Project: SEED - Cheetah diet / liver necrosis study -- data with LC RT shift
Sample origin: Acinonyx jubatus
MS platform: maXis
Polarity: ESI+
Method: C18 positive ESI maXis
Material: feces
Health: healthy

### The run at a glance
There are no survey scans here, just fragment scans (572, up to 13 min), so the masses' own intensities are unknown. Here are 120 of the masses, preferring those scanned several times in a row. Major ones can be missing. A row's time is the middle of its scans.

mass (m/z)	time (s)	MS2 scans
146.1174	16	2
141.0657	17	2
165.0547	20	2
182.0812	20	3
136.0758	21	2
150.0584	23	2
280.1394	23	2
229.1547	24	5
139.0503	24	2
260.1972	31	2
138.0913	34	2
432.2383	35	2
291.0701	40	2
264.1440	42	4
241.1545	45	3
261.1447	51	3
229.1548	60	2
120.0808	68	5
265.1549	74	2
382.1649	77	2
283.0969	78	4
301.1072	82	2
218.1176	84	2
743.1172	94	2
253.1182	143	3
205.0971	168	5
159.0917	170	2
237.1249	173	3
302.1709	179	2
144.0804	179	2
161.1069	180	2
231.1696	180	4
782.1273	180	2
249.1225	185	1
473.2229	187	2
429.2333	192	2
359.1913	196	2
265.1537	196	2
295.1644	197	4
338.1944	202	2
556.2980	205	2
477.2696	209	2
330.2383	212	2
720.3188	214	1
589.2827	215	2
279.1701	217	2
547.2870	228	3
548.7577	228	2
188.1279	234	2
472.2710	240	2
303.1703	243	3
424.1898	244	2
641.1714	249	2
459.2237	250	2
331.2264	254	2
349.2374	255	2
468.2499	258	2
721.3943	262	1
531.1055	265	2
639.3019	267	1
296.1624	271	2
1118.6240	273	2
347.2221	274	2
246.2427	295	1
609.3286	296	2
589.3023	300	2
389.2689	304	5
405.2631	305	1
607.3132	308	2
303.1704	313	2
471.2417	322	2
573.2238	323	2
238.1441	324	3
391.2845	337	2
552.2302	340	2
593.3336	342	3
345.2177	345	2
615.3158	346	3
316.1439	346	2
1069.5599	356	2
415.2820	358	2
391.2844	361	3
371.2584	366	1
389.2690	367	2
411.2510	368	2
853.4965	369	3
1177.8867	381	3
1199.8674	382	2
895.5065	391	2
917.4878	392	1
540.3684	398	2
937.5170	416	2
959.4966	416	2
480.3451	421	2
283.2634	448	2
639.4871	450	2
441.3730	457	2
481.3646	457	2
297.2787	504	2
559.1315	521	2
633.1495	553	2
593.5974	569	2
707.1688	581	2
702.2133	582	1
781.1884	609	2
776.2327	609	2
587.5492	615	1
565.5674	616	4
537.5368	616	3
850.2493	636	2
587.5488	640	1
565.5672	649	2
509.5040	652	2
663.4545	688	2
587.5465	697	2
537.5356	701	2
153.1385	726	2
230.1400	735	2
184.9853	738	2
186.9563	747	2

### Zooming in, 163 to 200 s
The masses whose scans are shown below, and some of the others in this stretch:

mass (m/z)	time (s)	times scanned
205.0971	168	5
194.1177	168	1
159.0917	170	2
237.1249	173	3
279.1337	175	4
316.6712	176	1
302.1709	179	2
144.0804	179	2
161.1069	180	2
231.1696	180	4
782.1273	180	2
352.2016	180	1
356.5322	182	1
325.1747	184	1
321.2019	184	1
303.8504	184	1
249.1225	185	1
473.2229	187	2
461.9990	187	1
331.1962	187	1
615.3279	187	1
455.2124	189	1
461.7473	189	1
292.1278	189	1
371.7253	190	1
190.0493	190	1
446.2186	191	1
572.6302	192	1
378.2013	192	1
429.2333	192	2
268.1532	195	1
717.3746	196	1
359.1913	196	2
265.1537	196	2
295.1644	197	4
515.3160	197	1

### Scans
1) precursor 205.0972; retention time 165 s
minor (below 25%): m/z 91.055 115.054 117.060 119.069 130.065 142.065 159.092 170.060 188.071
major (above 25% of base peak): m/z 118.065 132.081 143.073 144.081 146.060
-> Neutral formula C11H12N2O2 ([M+H]+); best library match Tryptophan, SMILES NC(Cc1c[nH]c2ccccc12)C(=O)O.
Peak assignments: 91.055 C7H7+; 115.054 C9H7+; 118.065 C8H8N+; 130.065 C9H8N+ indolylmethyl (quinolinium); 132.081 C9H10N+; 142.065 C10H8N+; 143.073 C10H9N+•; 144.081 C10H10N+; 146.060 C9H8NO+; 159.092 C10H11N2+ tryptophan immonium; 170.060 C11H8NO+; 188.071 C11H10NO2+

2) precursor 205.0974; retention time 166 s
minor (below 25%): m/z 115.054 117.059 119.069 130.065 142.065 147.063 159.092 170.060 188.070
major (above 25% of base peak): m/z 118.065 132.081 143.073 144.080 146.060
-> [M+H]+, C11H12N2O2, c1(CC(N)C(=O)O)c[nH]c2ccccc12, Tryptophan [level 2].
Peak assignments: 115.054 C9H7+; 118.065 C8H8N+; 130.065 C9H8N+ indolylmethyl (quinolinium); 132.081 C9H10N+; 142.065 C10H8N+; 143.073 C10H9N+•; 144.080 C10H10N+; 146.060 C9H8NO+; 159.092 C10H11N2+ tryptophan immonium; 170.060 C11H8NO+; 188.070 C11H10NO2+

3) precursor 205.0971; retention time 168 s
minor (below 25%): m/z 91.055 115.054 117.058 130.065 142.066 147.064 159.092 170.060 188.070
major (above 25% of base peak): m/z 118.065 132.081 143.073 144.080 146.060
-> Level 2: Tryptophan | C11H12N2O2 | [M+H]+ | NC(Cc1c[nH]c2ccccc12)C(=O)O. Belongs to Organoheterocyclic compounds > Indoles and derivatives.
Peak assignments: 91.055 C7H7+; 115.054 C9H7+; 118.065 C8H8N+; 130.065 C9H8N+ indolylmethyl (quinolinium); 132.081 C9H10N+; 142.066 C10H8N+; 143.073 C10H9N+•; 144.080 C10H10N+; 146.060 C9H8NO+; 159.092 C10H11N2+ tryptophan immonium; 170.060 C11H8NO+; 188.070 C11H10NO2+

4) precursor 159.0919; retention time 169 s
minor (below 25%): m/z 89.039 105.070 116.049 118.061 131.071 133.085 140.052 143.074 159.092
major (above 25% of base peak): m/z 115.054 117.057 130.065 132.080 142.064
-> C10H11N2+; most likely C10H10N2 as [M+H]+. No structure assigned. Confidence 0.94. Likely class: Indoles and derivatives.
Ranked candidates for C10H10N2 [M+H]+: 1,2,3,4-tetrahydropyrrolo[2,3-b]indole, c1ccc2c3c([nH]c2c1)NCC3 0.39; 3-(aziridin-2-yl)-1H-indole, c1ccc2c(C3CN3)c[nH]c2c1 0.10; 2-(1H-indol-3-yl)ethanimine, N=CCc1c[nH]c2ccccc12 0.06; none of these 0.45
Peak assignments: 89.039 C7H5+; 105.070 C8H9+; 115.054 C9H7+; 116.049 C8H6N+; 117.057 C8H7N+•; 130.065 C9H8N+; 132.080 C9H10N+; 142.064 C10H8N+; 143.074 C10H9N+•; 159.092 C10H11N2+ (precursor)

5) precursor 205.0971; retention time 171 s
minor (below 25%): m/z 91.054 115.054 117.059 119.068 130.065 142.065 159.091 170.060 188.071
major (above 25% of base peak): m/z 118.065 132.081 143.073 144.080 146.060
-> Tryptophan, C11H12N2O2, [M+H]+, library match (level 2). SMILES NC(Cc1c[nH]c2ccccc12)C(=O)O. Class: Indoles and derivatives.
Peak assignments: 91.054 C7H7+; 115.054 C9H7+; 118.065 C8H8N+; 130.065 C9H8N+ indolylmethyl (quinolinium); 132.081 C9H10N+; 142.065 C10H8N+; 143.073 C10H9N+•; 144.080 C10H10N+; 146.060 C9H8NO+; 159.091 C10H11N2+ tryptophan immonium; 170.060 C11H8NO+; 188.071 C11H10NO2+

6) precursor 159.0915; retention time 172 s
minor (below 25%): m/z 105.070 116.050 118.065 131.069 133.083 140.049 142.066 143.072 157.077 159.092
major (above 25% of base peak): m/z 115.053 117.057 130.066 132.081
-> C10H11N2+; most likely C10H10N2 as [M+H]+. No structure assigned. Confidence 0.94. Likely class: Indoles and derivatives.
Ranked candidates for C10H10N2 [M+H]+: 1,2,3,4-tetrahydropyrrolo[2,3-b]indole, c1ccc2c3c([nH]c2c1)NCC3 0.39; 3-(aziridin-2-yl)-1H-indole, c1ccc2c(C3CN3)c[nH]c2c1 0.10; 2-(1H-indol-3-yl)ethanimine, N=CCc1c[nH]c2ccccc12 0.06; none of these 0.45
Peak assignments: 105.070 C8H9+; 115.053 C9H7+; 116.050 C8H6N+; 117.057 C8H7N+•; 118.065 C8H8N+; 130.066 C9H8N+; 132.081 C9H10N+; 142.066 C10H8N+; 159.092 C10H11N2+ (precursor)

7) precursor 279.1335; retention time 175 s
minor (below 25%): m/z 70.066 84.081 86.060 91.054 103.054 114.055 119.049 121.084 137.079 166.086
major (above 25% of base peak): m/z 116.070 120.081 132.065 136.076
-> [M+H]+ of C14H18N2O4. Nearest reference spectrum tyrosyl-proline, NC(Cc1ccc(O)cc1)C(=O)N1CCCC1C(=O)O; the fit is partial, so an isomer is as likely. (Organic acids and derivatives / Carboxylic acids and derivatives).
Peak assignments: 70.066 C4H8N+; 84.081 C5H10N+; 91.054 C7H7+; 114.055 C5H8NO2+; 116.070 C5H10NO2+; 119.049 C8H7O+; 120.081 C8H10N+; 132.065 C5H10NO3+; 136.076 C8H10NO+; 166.086 C9H12NO2+

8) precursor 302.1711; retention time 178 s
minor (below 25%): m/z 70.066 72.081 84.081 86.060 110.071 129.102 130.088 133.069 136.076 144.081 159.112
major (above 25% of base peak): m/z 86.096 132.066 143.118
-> C13H24N3O5+; most likely C13H23N3O5 as [M+H]+. No structure assigned. Confidence 0.98. Likely class: Carboxylic acids and derivatives.
Ranked candidates for C13H23N3O5 [M+H]+: CC(C)CC(NC(=O)CN)C(=O)N1CC(O)CC1C(=O)O 0.09; CCC(C)C(NC(=O)CN)C(=O)N1CC(O)CC1C(=O)O (in silico) 0.04; none of these 0.87
Peak assignments: 70.066 C4H8N+; 72.081 C4H10N+; 84.081 C5H10N+; 86.060 C4H8NO+; 86.096 C5H12N+; 110.071 C5H8N3+; 129.102 C6H13N2O+; 132.066 C5H10NO3+; 136.076 C8H10NO+; 143.118 C7H15N2O+; 144.081 C10H10N+

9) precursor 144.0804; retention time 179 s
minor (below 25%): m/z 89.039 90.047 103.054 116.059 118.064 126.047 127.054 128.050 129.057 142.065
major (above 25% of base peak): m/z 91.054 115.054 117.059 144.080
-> Composition C10H10N+; not identified further. Confidence 1.00. Likely class: Indoles and derivatives.
Peak assignments: 89.039 C7H5+; 91.054 C7H7+; 103.054 C8H7+; 115.054 C9H7+; 127.054 C10H7+; 128.050 C9H6N+; 144.080 C10H10N+ (precursor)

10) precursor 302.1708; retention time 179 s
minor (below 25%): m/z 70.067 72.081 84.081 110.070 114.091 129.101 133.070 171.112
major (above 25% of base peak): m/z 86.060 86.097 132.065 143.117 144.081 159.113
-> C13H24N3O5+; most likely C13H23N3O5 as [M+H]+. No structure assigned. Confidence 0.97.
Ranked candidates for C13H23N3O5 [M+H]+: CC(C)CC(NC(=O)CN)C(=O)N1CC(O)CC1C(=O)O 0.09; CCC(C)C(NC(=O)CN)C(=O)N1CC(O)CC1C(=O)O (in silico) 0.04; none of these 0.87
Peak assignments: 72.081 C4H10N+; 84.081 C5H10N+; 86.060 C4H8NO+; 86.097 C5H12N+; 114.091 C6H12NO+; 129.101 C6H13N2O+; 132.065 C5H10NO3+; 143.117 C7H15N2O+; 144.081 C10H10N+; 159.113 C7H15N2O2+

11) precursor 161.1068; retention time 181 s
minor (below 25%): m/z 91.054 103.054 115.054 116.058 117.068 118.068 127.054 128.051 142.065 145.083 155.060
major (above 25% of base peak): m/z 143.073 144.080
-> [M+H]+ of C10H12N2, probably Tryptamine, NCCc1c[nH]c2ccccc12. Confidence 0.83. Likely class: Indoles and derivatives.
Ranked candidates for C10H12N2 [M+H]+: Tryptamine, NCCc1c[nH]c2ccccc12 0.83; none of these 0.17
Peak assignments: 91.054 C7H7+; 103.054 C8H7+; 115.054 C9H7+; 143.073 C10H9N+•; 144.080 C10H10N+

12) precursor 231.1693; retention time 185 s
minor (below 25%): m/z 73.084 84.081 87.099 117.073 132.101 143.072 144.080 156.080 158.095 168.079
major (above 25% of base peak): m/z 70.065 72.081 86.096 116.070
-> C11H23N2O3+; most likely C11H22N2O3 as [M+H]+. No structure assigned. Confidence 0.98. Likely class: Carboxylic acids and derivatives.
Peak assignments: 70.065 C4H8N+; 72.081 C4H10N+; 84.081 C5H10N+; 86.096 C5H12N+; 116.070 C5H10NO2+; 132.101 C6H14NO2+

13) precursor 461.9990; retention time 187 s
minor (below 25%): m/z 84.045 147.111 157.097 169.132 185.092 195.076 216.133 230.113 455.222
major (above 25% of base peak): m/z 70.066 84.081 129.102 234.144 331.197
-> Low-mass fragments fit 84.081 C5H10N+, 84.045 C4H6NO+, 70.066 C4H8N+. Commonly read as 84.081 (lysine or pipecolate immonium), 84.045 (glutamate or glutamine fragment), 70.066 (proline immonium), though other structures fit.

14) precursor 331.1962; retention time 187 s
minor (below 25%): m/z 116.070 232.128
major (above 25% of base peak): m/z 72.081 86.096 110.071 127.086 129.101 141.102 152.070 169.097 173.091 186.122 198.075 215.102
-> [M+H]+ of C14H26N4O5; a weak lead is Val-Asn-Val, CC(C)C(N)C(=O)NC(CC(N)=O)C(=O)NC(C(=O)O)C(C)C or something close to it. Confidence 0.51. Likely class: Polypeptides.
Ranked candidates for C14H26N4O5 [M+H]+: Val-Asn-Val, CC(C)C(N)C(=O)NC(CC(N)=O)C(=O)NC(C(=O)O)C(C)C 0.32; none of these 0.68
Peak assignments: 72.081 C4H10N+; 86.096 C5H12N+; 110.071 C5H8N3+; 116.070 C5H10NO2+; 127.086 C6H11N2O+; 129.101 C6H13N2O+; 141.102 C7H13N2O+; 152.070 C8H10NO2+; 169.097 C8H13N2O2+; 173.091 C7H13N2O3+; 198.075 C9H12NO4+; 215.102 C9H15N2O4+; 232.128 C9H18N3O4+

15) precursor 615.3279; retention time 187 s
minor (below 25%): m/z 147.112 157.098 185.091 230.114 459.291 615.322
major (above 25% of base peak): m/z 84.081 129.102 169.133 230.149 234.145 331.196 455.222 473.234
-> Low-mass fragments fit 147.112 C6H15N2O2+, 84.081 C5H10N+. Commonly read as 84.081 (lysine or pipecolate immonium), though other structures fit.

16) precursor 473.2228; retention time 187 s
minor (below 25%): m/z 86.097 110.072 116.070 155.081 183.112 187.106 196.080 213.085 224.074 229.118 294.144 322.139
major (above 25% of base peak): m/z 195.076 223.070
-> Low-mass fragments fit 116.070 C5H10NO2+, 86.097 C5H12N+.

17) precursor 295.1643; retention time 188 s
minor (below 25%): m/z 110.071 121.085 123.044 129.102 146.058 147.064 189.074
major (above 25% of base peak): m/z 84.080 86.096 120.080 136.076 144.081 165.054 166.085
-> [M+H]+ of C15H22N2O4; a weak lead is H-Leu-Tyr-OH, CC(C)CC(N)C(=O)NC(Cc1ccc(O)cc1)C(=O)O or something close to it. Confidence 0.64. Likely class: Carboxylic acids and derivatives.
Ranked candidates for C15H22N2O4 [M+H]+: H-Leu-Tyr-OH, CC(C)CC(N)C(=O)NC(Cc1ccc(O)cc1)C(=O)O 0.08; 2-(6-aminohexanoylamino)-3-(4-hydroxyphenyl)propanoic acid, NCCCCCC(=O)NC(Cc1ccc(O)cc1)C(=O)O 0.03; none of these 0.89
Peak assignments: 84.080 C5H10N+; 86.096 C5H12N+; 120.080 C8H10N+; 123.044 C7H7O2+; 129.102 C6H13N2O+; 136.076 C8H10NO+; 144.081 C10H10N+; 165.054 C9H9O3+; 166.085 C9H12NO2+

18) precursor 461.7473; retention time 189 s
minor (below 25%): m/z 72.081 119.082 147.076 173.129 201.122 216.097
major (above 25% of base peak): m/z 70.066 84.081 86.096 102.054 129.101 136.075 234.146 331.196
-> Low-mass fragments fit 147.076 C5H11N2O3+, 119.082 C4H11N2O2+, 86.096 C5H12N+, 84.081 C5H10N+, 72.081 C4H10N+, 70.066 C4H8N+. Commonly read as 86.096 (leucine or isoleucine immonium), 84.081 (lysine or pipecolate immonium), 70.066 (proline immonium), though other structures fit.

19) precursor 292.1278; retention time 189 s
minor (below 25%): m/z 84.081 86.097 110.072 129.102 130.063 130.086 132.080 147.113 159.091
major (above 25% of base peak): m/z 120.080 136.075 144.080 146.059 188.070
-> Composition C14H18N3O4+; not identified further. Confidence 0.99. Likely class: Carboxylic acids and derivatives.
Peak assignments: 84.081 C5H10N+; 86.097 C5H12N+; 110.072 C5H8N3+; 120.080 C8H10N+; 129.102 C6H13N2O+; 130.086 C6H12NO2+; 132.080 C9H10N+; 136.075 C8H10NO+; 144.080 C10H10N+; 159.091 C10H11N2+; 188.070 C11H10NO2+

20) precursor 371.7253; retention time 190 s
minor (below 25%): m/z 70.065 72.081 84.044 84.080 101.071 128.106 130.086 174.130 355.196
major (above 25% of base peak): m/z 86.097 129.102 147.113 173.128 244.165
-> Low-mass fragments fit 147.113 C6H15N2O2+, 129.102 C6H13N2O+, 101.071 C4H9N2O+, 86.097 C5H12N+, 84.080 C5H10N+, 84.044 C4H6NO+, 72.081 C4H10N+, 70.065 C4H8N+. Commonly read as 86.097 (leucine or isoleucine immonium), 84.080 (lysine or pipecolate immonium), though other structures fit.

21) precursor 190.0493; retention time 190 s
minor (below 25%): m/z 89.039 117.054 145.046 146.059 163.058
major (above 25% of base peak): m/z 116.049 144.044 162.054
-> Composition C10H8NO3+; not identified further. Another ion of the same compound would help confirm this. Confidence 0.92.
Peak assignments: 89.039 C7H5+; 116.049 C8H6N+; 144.044 C9H6NO+; 162.054 C9H8NO2+

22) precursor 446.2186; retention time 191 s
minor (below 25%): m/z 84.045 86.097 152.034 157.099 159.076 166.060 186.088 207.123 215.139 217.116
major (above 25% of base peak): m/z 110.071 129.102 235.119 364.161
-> Low-mass fragments fit 159.076 C6H11N2O3+, 110.071 C5H8N3+, 86.097 C5H12N+, 84.045 C4H6NO+. Commonly read as 110.071 (histidine immonium), 86.097 (leucine or isoleucine immonium), though other structures fit.

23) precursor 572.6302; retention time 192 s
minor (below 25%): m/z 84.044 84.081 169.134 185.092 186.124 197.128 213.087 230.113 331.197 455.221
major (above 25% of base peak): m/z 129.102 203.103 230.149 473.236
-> Low-mass fragments fit 169.134 C9H17N2O+, 84.081 C5H10N+, 84.044 C4H6NO+. Commonly read as 84.081 (lysine or pipecolate immonium), 84.044 (glutamate or glutamine fragment), though other structures fit.

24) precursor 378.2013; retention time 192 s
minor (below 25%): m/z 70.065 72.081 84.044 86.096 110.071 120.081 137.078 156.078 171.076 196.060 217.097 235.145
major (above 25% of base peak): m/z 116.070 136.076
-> [M+H]+ of C19H27N3O5; a weak lead is Tyr-Val-Pro, CC(C)C(NC(=O)C(N)Cc1ccc(O)cc1)C(=O)N1CCCC1C(=O)O or something close to it. Confidence 0.52.
Ranked candidates for C19H27N3O5 [M+H]+: Tyr-Val-Pro, CC(C)C(NC(=O)C(N)Cc1ccc(O)cc1)C(=O)N1CCCC1C(=O)O 0.40; Val-Tyr-Pro, CC(C)C(N)C(=O)NC(Cc1ccc(O)cc1)C(=O)N1CCCC1C(=O)O 0.08; none of these 0.52
Peak assignments: 70.065 C4H8N+; 72.081 C4H10N+; 84.044 C4H6NO+; 86.096 C5H12N+; 110.071 C5H8N3+; 116.070 C5H10NO2+; 120.081 C8H10N+; 136.076 C8H10NO+; 156.078 C6H10N3O2+; 171.076 C7H11N2O3+; 196.060 C9H10NO4+; 217.097 C12H13N2O2+; 235.145 C13H19N2O2+

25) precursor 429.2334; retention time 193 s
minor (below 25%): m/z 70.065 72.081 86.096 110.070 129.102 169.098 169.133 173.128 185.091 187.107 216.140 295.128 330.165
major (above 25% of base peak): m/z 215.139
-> C19H33N4O7+; most likely C19H32N4O7 as [M+H]+. No structure assigned. Confidence 0.94. Likely class: Polypeptides.
Ranked candidates for C19H32N4O7 [M+H]+: CC(C)C(N)C(=O)NC(CC(=O)O)C(=O)N1CCCC1C(=O)NC(C(=O)O)C(C)C (in silico) 0.22; none of these 0.78
Peak assignments: 70.065 C4H8N+; 72.081 C4H10N+; 86.096 C5H12N+; 129.102 C6H13N2O+; 169.133 C9H17N2O+; 173.128 C8H17N2O2+; 185.091 C8H13N2O3+; 187.107 C8H15N2O3+; 215.139 C10H19N2O3+; 295.128 C14H19N2O5+; 330.165 C14H24N3O6+

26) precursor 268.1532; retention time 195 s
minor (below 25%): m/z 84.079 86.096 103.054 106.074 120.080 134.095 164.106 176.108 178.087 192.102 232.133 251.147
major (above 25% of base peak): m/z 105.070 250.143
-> Level 3: related to the [M+H]+ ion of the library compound, OCC(O)C(O)C(O)CNCCc1ccccc1, with +C (+12.0000 Da). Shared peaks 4, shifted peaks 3. Formula C14H21NO4, [M+H]+. The formula is firmer than the structure.
Peak assignments: 105.070 C8H9+; 164.106 C10H14NO+; 232.133 C14H18NO2+; 250.143 C14H20NO3+

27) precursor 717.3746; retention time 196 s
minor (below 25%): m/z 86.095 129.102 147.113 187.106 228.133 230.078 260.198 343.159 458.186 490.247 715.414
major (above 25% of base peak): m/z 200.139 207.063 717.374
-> C30H53N8O12+; most likely C30H52N8O12 as [M+H]+. No structure assigned. A better scan would help confirm this. Confidence 0.78.
Peak assignments: 129.102 C6H13N2O+; 147.113 C6H15N2O2+; 200.139 C9H18N3O2+; 207.063 C7H7N6O2+; 260.198 C12H26N3O3+; 343.159 C13H27O10+; 490.247 C15H36N7O11+; 717.374 C30H53N8O12+ (precursor)

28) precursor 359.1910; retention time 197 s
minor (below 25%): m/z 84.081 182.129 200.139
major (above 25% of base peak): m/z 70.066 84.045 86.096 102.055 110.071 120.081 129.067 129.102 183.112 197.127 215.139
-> C15H27N4O6+; most likely C15H26N4O6 as [M+H]+. No structure assigned. A better scan would help confirm this. Confidence 0.77.
Peak assignments: 70.066 C4H8N+; 84.045 C4H6NO+; 84.081 C5H10N+; 86.096 C5H12N+; 102.055 C4H8NO2+; 110.071 C5H8N3+; 120.081 C8H10N+; 129.067 C5H9N2O2+; 129.102 C6H13N2O+; 182.129 C9H16N3O+; 183.112 C9H15N2O2+; 200.139 C9H18N3O2+; 215.139 C10H19N2O3+

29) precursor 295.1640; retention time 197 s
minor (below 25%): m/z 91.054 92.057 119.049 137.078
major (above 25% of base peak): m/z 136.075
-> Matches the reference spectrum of H-Tyr-Leu-OH. Formula C15H22N2O4, ion [M+H]+, structure CC(C)CC(NC(=O)C(N)Cc1ccc(O)cc1)C(=O)O. Alternative with the same formula: H-Tyr-Ile-OH (CCC(C)C(NC(=O)C(N)Cc1ccc(O)cc1)C(=O)O).
Peak assignments: 91.054 C7H7+; 119.049 C8H7O+; 136.075 C8H10NO+

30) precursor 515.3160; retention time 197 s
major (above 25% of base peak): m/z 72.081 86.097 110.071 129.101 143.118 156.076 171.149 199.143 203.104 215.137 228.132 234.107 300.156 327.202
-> C23H43N6O7+; most likely C23H42N6O7 as [M+H]+. No structure assigned. A better scan would help confirm this. Confidence 0.80.
Ranked candidates for C23H42N6O7 [M+H]+: CC(NC(=O)C(NC(=O)CNC(=O)C(C)NC(=O)C(NC(=O)C(N)C(C)C)C(C)C)C(C)C)C(=O)O (in silico) 0.12; none of these 0.88
Peak assignments: 72.081 C4H10N+; 86.097 C5H12N+; 110.071 C5H8N3+; 129.101 C6H13N2O+; 143.118 C7H15N2O+; 156.076 C6H10N3O2+; 171.149 C9H19N2O+; 199.143 C10H19N2O2+; 203.104 C9H11N6+; 228.132 C8H16N6O2+•; 300.156 C13H22N3O5+; 327.202 C15H27N4O4+

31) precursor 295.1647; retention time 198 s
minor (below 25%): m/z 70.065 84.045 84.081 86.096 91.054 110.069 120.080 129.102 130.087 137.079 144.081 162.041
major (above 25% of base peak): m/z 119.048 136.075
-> [M+H]+ of C15H22N2O4: H-Tyr-Leu-OH, CC(C)CC(NC(=O)C(N)Cc1ccc(O)cc1)C(=O)O, or an isomer much like it. Confidence 0.90. Likely class: Carboxylic acids and derivatives.
Ranked candidates for C15H22N2O4 [M+H]+: H-Tyr-Leu-OH, CC(C)CC(NC(=O)C(N)Cc1ccc(O)cc1)C(=O)O 0.38; H-Tyr-Ile-OH, CCC(C)C(NC(=O)C(N)Cc1ccc(O)cc1)C(=O)O 0.09; none of these 0.53
Peak assignments: 84.081 C5H10N+; 86.096 C5H12N+; 91.054 C7H7+; 120.080 C8H10N+; 129.102 C6H13N2O+; 130.087 C6H12NO2+; 136.075 C8H10NO+; 144.081 C10H10N+

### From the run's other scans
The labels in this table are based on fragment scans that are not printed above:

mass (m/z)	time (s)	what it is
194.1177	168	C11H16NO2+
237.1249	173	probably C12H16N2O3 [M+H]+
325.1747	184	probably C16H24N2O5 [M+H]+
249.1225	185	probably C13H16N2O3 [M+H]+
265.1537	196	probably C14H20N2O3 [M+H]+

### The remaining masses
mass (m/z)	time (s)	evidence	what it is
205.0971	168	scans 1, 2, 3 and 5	putatively Tryptophan, C11H12N2O2 [M+H]+
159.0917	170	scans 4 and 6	probably C10H10N2 [M+H]+
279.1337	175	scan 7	tentatively tyrosyl-proline or an isomer, C14H18N2O4 [M+H]+
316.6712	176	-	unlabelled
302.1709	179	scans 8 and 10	probably C13H23N3O5 [M+H]+
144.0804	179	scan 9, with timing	probably [M+H-NH3]+ of the molecule that gives 161.1069 (likely Tryptamine)
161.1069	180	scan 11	likely Tryptamine, C10H12N2 [M+H]+
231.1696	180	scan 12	probably C11H22N2O3 [M+H]+
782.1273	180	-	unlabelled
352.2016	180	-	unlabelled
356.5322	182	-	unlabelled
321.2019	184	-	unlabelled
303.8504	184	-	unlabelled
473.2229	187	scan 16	unlabelled
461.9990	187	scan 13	unlabelled
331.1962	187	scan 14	tentatively Val-Asn-Val or an isomer, C14H26N4O5 [M+H]+
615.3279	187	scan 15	unlabelled
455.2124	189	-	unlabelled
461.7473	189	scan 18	unlabelled
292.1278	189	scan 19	C14H18N3O4+
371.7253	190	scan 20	unlabelled
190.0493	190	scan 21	probably C10H8NO3+
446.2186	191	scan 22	unlabelled
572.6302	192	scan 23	unlabelled
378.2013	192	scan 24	tentatively Tyr-Val-Pro or an isomer, C19H27N3O5 [M+H]+
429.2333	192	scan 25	probably C19H32N4O7 [M+H]+
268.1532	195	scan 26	probably C14H21NO4 [M+H]+
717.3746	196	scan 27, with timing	probably [2M+H]+ of the molecule that gives 359.1913 (C15H26N4O6)
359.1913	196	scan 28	probably C15H26N4O6 [M+H]+
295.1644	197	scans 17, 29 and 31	putatively H-Tyr-Leu-OH or an isomer, C15H22N2O4 [M+H]+
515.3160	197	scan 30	probably C23H42N6O7 [M+H]+

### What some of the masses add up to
- At 180 s, 2 masses probably come from one molecule, likely Tryptamine (C10H12N2): 161.1069 [M+H]+ and 144.0804 [M+H-NH3]+.
- At 196 s, 2 masses probably come from one molecule, C15H26N4O6: 359.1913 [M+H]+ and 717.3746 [2M+H]+.